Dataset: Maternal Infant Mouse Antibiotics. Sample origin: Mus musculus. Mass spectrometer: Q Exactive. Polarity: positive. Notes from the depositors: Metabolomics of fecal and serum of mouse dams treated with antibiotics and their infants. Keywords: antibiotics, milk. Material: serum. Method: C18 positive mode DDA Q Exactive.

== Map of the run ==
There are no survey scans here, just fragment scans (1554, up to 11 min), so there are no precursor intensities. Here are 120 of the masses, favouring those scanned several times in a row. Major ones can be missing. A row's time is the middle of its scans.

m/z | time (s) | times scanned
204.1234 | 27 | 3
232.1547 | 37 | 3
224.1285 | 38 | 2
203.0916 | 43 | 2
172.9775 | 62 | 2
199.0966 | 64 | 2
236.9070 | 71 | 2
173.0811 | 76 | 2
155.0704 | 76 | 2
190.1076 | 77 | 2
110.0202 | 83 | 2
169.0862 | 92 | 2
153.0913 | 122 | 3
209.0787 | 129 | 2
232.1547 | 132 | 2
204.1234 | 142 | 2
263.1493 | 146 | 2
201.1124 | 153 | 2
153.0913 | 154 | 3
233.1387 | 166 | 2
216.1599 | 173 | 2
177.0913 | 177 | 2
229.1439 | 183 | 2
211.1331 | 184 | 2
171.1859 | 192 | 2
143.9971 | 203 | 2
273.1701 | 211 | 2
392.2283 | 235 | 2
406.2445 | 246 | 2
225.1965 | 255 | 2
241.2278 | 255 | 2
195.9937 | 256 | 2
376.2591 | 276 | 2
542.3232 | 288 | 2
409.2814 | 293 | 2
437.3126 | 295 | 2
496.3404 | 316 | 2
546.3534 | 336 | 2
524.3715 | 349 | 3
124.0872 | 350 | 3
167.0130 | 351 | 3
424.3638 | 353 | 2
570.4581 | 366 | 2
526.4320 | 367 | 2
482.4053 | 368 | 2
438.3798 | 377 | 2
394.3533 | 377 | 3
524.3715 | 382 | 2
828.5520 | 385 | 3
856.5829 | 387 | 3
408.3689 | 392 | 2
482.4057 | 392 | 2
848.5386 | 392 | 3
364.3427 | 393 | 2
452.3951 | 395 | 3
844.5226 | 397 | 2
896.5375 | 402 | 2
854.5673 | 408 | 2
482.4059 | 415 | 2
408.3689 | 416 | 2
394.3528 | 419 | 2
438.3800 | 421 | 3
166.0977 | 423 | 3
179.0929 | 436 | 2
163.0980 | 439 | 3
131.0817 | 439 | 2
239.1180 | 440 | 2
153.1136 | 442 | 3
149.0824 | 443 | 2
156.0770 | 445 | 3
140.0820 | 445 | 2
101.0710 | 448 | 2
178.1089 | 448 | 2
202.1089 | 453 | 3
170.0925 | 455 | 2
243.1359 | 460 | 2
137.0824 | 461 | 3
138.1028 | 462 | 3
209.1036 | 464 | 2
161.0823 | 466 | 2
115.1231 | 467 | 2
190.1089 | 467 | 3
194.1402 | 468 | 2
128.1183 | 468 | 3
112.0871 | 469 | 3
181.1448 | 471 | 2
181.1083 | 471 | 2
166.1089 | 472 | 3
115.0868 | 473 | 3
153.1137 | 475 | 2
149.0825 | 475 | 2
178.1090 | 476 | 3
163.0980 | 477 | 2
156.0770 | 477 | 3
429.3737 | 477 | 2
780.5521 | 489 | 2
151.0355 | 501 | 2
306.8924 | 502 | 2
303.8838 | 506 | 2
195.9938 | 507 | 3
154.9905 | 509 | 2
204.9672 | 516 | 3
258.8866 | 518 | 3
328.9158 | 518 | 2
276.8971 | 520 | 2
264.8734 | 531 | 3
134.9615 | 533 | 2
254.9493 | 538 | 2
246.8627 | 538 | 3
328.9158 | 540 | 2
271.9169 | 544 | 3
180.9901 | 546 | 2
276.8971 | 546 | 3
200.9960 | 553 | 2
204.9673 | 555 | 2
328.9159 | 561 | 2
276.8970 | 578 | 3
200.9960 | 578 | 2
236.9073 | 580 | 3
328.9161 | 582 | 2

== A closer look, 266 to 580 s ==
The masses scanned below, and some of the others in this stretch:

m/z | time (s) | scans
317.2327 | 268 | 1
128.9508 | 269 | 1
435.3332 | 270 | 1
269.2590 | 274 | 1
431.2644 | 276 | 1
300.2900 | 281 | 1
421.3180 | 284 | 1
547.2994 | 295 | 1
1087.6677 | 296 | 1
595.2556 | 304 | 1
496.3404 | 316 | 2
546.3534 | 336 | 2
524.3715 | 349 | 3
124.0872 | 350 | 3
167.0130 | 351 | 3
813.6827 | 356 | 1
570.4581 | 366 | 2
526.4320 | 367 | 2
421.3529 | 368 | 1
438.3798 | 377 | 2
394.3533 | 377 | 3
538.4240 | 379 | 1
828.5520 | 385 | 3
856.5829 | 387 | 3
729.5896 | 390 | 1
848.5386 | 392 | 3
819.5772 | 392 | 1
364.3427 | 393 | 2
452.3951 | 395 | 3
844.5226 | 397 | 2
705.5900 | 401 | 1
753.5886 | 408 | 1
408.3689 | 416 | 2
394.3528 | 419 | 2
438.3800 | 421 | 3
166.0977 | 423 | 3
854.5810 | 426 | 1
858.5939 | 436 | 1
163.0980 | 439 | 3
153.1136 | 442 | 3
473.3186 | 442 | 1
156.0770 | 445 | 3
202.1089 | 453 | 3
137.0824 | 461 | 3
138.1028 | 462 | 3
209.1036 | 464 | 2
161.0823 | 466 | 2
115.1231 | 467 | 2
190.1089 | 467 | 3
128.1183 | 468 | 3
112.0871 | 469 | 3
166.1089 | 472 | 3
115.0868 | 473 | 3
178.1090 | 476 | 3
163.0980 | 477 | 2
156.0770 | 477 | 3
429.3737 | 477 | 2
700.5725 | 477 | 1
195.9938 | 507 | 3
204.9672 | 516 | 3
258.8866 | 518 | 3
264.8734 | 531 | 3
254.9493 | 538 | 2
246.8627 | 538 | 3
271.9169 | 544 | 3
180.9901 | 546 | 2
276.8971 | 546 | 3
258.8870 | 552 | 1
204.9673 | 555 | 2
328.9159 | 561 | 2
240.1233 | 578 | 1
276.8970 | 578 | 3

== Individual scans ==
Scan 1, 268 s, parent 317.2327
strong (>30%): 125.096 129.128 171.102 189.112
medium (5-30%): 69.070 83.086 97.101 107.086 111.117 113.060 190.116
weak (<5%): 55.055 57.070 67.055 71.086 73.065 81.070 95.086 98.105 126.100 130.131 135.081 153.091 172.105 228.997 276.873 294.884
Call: C17H33O5+; most likely C17H32O5 as [M+H]+. No structure assigned.
Peak formulas, by exact mass:
189.112 = C9H17O4+
171.102 = C9H15O3+
153.091 = C9H13O2+
135.081 = C9H11O+
129.128 = C8H17O+
125.096 = C8H13O+
113.060 = C6H9O2+
111.117 = C8H15+
107.086 = C8H11+
97.101 = C7H13+
83.086 = C6H11+
73.065 = C4H9O+
69.070 = C5H9+
57.070 = C4H9+

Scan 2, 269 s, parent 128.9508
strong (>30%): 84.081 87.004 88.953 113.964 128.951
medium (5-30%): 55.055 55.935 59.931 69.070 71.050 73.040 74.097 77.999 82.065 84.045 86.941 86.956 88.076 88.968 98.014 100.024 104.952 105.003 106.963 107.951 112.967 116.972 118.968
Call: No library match. Formula: undetermined. Losses from the precursor: C2H2O to 86.941.

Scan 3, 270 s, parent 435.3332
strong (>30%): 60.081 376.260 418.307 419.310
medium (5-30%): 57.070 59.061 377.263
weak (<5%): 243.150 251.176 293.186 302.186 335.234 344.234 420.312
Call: Tentative composition C24H43N4O3+.
Peak formulas, by exact mass:
418.307 = C24H40N3O3+
376.260 = C21H34N3O3+
60.081 = C3H10N+
59.061 = C2H7N2+
57.070 = C4H9+

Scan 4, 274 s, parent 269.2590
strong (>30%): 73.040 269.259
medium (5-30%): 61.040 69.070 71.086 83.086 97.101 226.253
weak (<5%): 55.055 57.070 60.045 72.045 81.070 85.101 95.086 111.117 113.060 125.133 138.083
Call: C16H33N2O+; most likely C16H32N2O as [M+H]+. No structure assigned.
Peak formulas, by exact mass:
269.259 = C16H33N2O+ precursor
226.253 = C15H32N+
111.117 = C8H15+
97.101 = C7H13+
95.086 = C7H11+
85.101 = C6H13+
83.086 = C6H11+
73.040 = C2H5N2O+
72.045 = C3H6NO+
71.086 = C5H11+
69.070 = C5H9+
57.070 = C4H9+
55.055 = C4H7+

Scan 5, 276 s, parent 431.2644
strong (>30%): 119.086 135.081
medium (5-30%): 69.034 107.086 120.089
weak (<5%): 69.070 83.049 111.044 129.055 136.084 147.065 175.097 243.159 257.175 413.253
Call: C22H39O8+; most likely C22H38O8 as [M+H]+. No structure assigned.
Peak formulas, by exact mass:
135.081 = C9H11O+
119.086 = C9H11+
107.086 = C8H11+
69.034 = C4H5O+

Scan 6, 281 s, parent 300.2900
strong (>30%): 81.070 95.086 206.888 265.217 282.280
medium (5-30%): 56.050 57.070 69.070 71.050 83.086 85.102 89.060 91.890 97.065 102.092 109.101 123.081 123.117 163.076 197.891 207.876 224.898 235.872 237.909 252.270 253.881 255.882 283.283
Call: Composition C18H38NO2+; not identified further.
Peak formulas, by exact mass:
282.280 = C18H36NO+
252.270 = C17H34N+
123.117 = C9H15+
123.081 = C8H11O+
109.101 = C8H13+
102.092 = C5H12NO+
97.065 = C6H9O+
95.086 = C7H11+
85.102 = C6H13+
83.086 = C6H11+
81.070 = C6H9+
71.050 = C4H7O+
69.070 = C5H9+
57.070 = C4H9+
56.050 = C3H6N+

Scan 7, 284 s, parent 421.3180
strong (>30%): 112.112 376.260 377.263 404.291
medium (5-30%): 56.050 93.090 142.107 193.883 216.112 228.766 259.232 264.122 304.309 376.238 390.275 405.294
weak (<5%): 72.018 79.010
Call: Composition C23H41N4O3+; not identified further.
Peak formulas, by exact mass:
404.291 = C23H38N3O3+
390.275 = C22H36N3O3+
376.260 = C21H34N3O3+
112.112 = C7H14N+
56.050 = C3H6N+

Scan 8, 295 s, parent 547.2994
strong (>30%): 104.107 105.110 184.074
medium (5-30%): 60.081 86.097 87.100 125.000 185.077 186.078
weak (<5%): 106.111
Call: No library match. Formula: undetermined. By mass alone: 104.107 C5H14NO+, 86.097 C5H12N+, 60.081 C3H10N+.

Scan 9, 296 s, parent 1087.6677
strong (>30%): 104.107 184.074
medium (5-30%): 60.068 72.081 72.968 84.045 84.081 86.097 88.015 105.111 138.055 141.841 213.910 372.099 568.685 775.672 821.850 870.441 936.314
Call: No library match. Formula: undetermined. By mass alone: 138.055 C7H8NO2+, 104.107 C5H14NO+, 86.097 C5H12N+, 84.081 C5H10N+, 84.045 C4H6NO+, 72.081 C4H10N+.

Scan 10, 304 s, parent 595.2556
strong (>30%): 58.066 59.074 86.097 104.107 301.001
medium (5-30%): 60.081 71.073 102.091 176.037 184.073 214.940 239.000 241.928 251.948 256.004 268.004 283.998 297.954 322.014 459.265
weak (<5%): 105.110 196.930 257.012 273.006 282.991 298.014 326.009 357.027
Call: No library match. Formula: undetermined. By mass alone: 104.107 C5H14NO+, 102.091 C5H12NO+, 86.097 C5H12N+, 60.081 C3H10N+, 58.066 C3H8N+.

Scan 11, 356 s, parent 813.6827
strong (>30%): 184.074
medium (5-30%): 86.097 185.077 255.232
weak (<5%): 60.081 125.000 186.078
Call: Lipid: SM 42:2;O2 (C47H93N2O6P, [M+H]+). Only the total of carbons and double bonds is known.
Peak formulas, by exact mass:
255.232 = C16H31O2+
184.074 = C5H15NO4P+
125.000 = C2H6O4P+
86.097 = C5H12N+

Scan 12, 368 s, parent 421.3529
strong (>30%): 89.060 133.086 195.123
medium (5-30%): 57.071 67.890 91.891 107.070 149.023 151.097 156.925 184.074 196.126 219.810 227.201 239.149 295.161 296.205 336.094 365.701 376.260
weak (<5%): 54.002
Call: C23H49O6+; most likely C23H48O6 as [M+H]+. No structure assigned.
Ranked candidates for C23H48O6 [M+H]+:
2-[2-[2-[2-(2-tridecoxyethoxy)ethoxy]ethoxy]ethoxy]ethanol, CCCCCCCCCCCCCOCCOCCOCCOCCOCCO (10%)
CCCCCCCCCC(CCC)OCCOCCOCCOCCOCCO (3%)
other (87%)
Peak formulas, by exact mass:
239.149 = C10H23O6+
227.201 = C14H27O2+
195.123 = C8H19O5+
151.097 = C6H15O4+
107.070 = C4H11O3+
57.071 = C4H9+

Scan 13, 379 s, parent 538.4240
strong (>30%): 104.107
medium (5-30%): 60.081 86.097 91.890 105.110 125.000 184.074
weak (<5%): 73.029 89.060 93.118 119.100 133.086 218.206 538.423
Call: Composition C28H61NO6P+; not identified further. Class: Glycerophospholipids.
Peak formulas, by exact mass:
538.423 = C28H61NO6P+ precursor
184.074 = C5H15NO4P+
125.000 = C2H6O4P+
104.107 = C5H14NO+
86.097 = C5H12N+
60.081 = C3H10N+

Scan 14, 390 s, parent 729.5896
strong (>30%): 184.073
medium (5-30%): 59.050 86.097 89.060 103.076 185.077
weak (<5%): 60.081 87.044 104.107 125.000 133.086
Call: SM 36:2;O2, C41H81N2O6P, [M+H]+; sphingomyelin by its class-specific fragments. Only the total of carbons and double bonds is known.
Peak formulas, by exact mass:
184.073 = C5H15NO4P+
125.000 = C2H6O4P+
103.076 = C5H11O2+
86.097 = C5H12N+
59.050 = C3H7O+

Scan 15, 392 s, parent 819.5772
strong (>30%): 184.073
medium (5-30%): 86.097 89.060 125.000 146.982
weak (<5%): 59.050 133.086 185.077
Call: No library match. Formula: undetermined. By mass alone: 89.060 C4H9O2+, 86.097 C5H12N+.

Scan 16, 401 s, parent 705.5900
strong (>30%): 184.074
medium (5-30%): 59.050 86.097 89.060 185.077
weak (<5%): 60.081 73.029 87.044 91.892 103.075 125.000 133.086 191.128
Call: SM 34:0;O2, C39H81N2O6P, [M+H]+; sphingomyelin by its class-specific fragments.
Peak formulas, by exact mass:
184.074 = C5H15NO4P+
125.000 = C2H6O4P+
86.097 = C5H12N+
59.050 = C3H7O+

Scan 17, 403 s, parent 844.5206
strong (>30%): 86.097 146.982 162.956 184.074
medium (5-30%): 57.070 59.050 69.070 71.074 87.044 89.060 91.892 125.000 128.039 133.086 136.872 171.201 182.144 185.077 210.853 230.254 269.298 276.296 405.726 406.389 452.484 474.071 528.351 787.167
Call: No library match. Formula: undetermined. By mass alone: 133.086 C6H13O3+, 89.060 C4H9O2+, 87.044 C4H7O2+, 86.097 C5H12N+, 69.070 C5H9+, 59.050 C3H7O+, 57.070 C4H9+.

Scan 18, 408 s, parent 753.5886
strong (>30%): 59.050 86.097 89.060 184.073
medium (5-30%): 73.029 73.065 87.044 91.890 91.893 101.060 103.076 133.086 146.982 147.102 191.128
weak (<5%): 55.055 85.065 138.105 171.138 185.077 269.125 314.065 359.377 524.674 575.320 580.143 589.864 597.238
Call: Tentative composition C41H83N2NaO6P+.
Peak formulas, by exact mass:
147.102 = C7H15O3+
146.982 = C2H5NaO4P+
103.076 = C5H11O2+
101.060 = C5H9O2+
87.044 = C4H7O2+
86.097 = C5H12N+
85.065 = C5H9O+
73.065 = C4H9O+
73.029 = C3H5O2+
59.050 = C3H7O+

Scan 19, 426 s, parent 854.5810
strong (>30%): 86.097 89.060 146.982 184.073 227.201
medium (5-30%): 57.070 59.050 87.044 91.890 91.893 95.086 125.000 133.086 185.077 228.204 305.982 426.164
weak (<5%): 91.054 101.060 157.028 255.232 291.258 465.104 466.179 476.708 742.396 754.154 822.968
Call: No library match. Formula: undetermined. By mass alone: 133.086 C6H13O3+, 95.086 C7H11+, 89.060 C4H9O2+, 87.044 C4H7O2+, 86.097 C5H12N+, 59.050 C3H7O+, 57.070 C4H9+.

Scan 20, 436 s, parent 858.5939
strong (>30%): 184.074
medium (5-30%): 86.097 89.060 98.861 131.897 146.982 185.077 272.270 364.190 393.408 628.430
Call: Tentatively the lipid PC 42:9 (C50H82NO8P, [M+H]+). The selected precursor is its M+2 isotope peak.

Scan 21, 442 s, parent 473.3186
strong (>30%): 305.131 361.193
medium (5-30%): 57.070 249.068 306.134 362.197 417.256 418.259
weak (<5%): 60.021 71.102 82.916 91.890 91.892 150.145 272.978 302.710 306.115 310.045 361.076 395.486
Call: C29H46O3P+; most likely C29H45O3P as [M+H]+. No structure assigned.
Ranked candidates for C29H45O3P [M+H]+:
CC(C)(C)c1ccc(OP(C)(=O)Oc2ccc(C(C)(C)C)cc2C(C)(C)C)c(C(C)(C)C)c1 (25%)
bis(2,4-ditert-butylphenyl) methyl phosphite, COP(Oc1ccc(C(C)(C)C)cc1C(C)(C)C)Oc1ccc(C(C)(C)C)cc1C(C)(C)C (14%)
Cc1cc(C(C)(C)C)c(OP(O)Oc2ccc(C(C)(C)C)cc2C(C)(C)C)c(C(C)(C)C)c1 (11%)
other (50%)
Peak formulas, by exact mass:
417.256 = C25H38O3P+
361.193 = C21H30O3P+
305.131 = C17H22O3P+
249.068 = C13H14O3P+
57.070 = C4H9+

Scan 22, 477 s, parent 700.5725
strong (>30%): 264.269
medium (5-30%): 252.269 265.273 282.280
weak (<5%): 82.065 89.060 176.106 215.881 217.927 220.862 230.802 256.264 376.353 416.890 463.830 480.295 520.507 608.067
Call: HexCer 18:1;O2/16:0, C40H77NO8, [M+H]+; hexosylceramide by its class-specific fragments.
Peak formulas, by exact mass:
282.280 = C18H36NO+
264.269 = C18H34N+
252.269 = C17H34N+

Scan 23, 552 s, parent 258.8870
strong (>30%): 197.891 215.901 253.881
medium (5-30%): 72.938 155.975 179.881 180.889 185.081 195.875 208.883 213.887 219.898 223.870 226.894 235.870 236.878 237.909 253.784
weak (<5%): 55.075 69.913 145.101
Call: Reads as inorganic or metal-containing ion.

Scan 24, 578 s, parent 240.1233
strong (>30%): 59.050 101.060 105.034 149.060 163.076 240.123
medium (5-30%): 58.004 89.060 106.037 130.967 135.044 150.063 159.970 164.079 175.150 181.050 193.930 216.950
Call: Tentative composition C12H18NO4+. This ion alone may not settle the call.
Peak formulas, by exact mass:
240.123 = C12H18NO4+ precursor
181.050 = C9H9O4+
163.076 = C10H11O2+
149.060 = C9H9O2+
135.044 = C8H7O2+
105.034 = C7H5O+
101.060 = C5H9O2+
89.060 = C4H9O2+
59.050 = C3H7O+

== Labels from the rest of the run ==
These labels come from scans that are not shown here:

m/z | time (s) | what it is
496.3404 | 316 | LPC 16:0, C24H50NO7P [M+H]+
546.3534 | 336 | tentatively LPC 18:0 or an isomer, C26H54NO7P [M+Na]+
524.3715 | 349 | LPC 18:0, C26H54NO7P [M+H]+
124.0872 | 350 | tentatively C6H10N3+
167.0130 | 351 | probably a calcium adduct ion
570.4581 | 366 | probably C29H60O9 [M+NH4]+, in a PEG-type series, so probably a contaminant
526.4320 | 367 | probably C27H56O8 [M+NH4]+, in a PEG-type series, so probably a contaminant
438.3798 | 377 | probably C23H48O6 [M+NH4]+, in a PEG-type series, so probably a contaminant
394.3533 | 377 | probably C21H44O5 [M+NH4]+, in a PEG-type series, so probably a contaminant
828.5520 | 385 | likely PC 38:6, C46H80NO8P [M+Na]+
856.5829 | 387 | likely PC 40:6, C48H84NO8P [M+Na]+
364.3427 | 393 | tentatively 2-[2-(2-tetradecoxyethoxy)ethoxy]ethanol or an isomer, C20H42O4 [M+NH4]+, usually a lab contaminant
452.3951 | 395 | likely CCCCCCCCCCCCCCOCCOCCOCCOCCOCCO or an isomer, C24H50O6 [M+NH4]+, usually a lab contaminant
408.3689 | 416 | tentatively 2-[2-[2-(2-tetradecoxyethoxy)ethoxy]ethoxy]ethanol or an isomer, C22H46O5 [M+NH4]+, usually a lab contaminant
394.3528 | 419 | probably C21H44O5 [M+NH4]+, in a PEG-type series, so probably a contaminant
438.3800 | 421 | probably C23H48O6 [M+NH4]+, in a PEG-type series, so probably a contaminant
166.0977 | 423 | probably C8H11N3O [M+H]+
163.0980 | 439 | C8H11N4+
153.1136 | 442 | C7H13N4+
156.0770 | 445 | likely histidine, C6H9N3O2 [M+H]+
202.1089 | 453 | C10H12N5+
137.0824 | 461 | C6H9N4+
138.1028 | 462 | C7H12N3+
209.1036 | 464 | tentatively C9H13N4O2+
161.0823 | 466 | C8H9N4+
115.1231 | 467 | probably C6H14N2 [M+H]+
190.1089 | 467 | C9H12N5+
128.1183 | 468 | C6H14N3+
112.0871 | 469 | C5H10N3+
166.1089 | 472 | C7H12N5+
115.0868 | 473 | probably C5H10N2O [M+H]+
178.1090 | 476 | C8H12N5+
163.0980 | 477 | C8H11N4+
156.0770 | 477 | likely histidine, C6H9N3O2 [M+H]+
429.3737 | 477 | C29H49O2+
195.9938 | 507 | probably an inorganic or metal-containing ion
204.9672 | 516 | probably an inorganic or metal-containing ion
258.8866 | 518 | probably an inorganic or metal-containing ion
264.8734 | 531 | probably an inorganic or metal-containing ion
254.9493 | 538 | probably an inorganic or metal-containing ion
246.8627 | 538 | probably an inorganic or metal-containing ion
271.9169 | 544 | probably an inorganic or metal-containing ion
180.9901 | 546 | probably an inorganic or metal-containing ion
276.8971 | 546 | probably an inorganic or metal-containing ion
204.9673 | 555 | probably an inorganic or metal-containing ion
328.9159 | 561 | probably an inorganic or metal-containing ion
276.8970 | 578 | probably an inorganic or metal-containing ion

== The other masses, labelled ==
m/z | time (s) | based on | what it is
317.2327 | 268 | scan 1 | probably C17H32O5 [M+H]+
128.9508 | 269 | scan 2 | unlabelled
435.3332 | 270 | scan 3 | tentatively C24H43N4O3+
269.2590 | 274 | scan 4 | probably C16H32N2O [M+H]+
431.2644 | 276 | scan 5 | probably C22H38O8 [M+H]+
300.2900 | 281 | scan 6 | C18H38NO2+
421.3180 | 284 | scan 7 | C23H41N4O3+
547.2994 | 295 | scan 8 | unlabelled
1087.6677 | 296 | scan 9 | unlabelled
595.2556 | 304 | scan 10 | unlabelled
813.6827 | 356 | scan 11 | SM 42:2;O2, C47H93N2O6P [M+H]+
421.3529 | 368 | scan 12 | probably C23H48O6 [M+H]+
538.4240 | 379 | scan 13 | C28H61NO6P+
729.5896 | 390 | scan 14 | SM 36:2;O2, C41H81N2O6P [M+H]+
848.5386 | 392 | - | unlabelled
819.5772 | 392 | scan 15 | unlabelled
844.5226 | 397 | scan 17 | unlabelled
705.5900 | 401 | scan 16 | SM 34:0;O2, C39H81N2O6P [M+H]+
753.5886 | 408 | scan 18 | tentatively C41H83N2NaO6P+
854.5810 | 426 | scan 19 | unlabelled
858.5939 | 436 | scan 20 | perhaps an isotope peak of C50H83NO8P+
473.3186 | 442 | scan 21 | probably C29H45O3P [M+H]+
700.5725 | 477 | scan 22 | HexCer 18:1;O2/16:0, C40H77NO8 [M+H]+
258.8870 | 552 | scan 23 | probably an inorganic or metal-containing ion
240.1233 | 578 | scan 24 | tentatively C12H18NO4+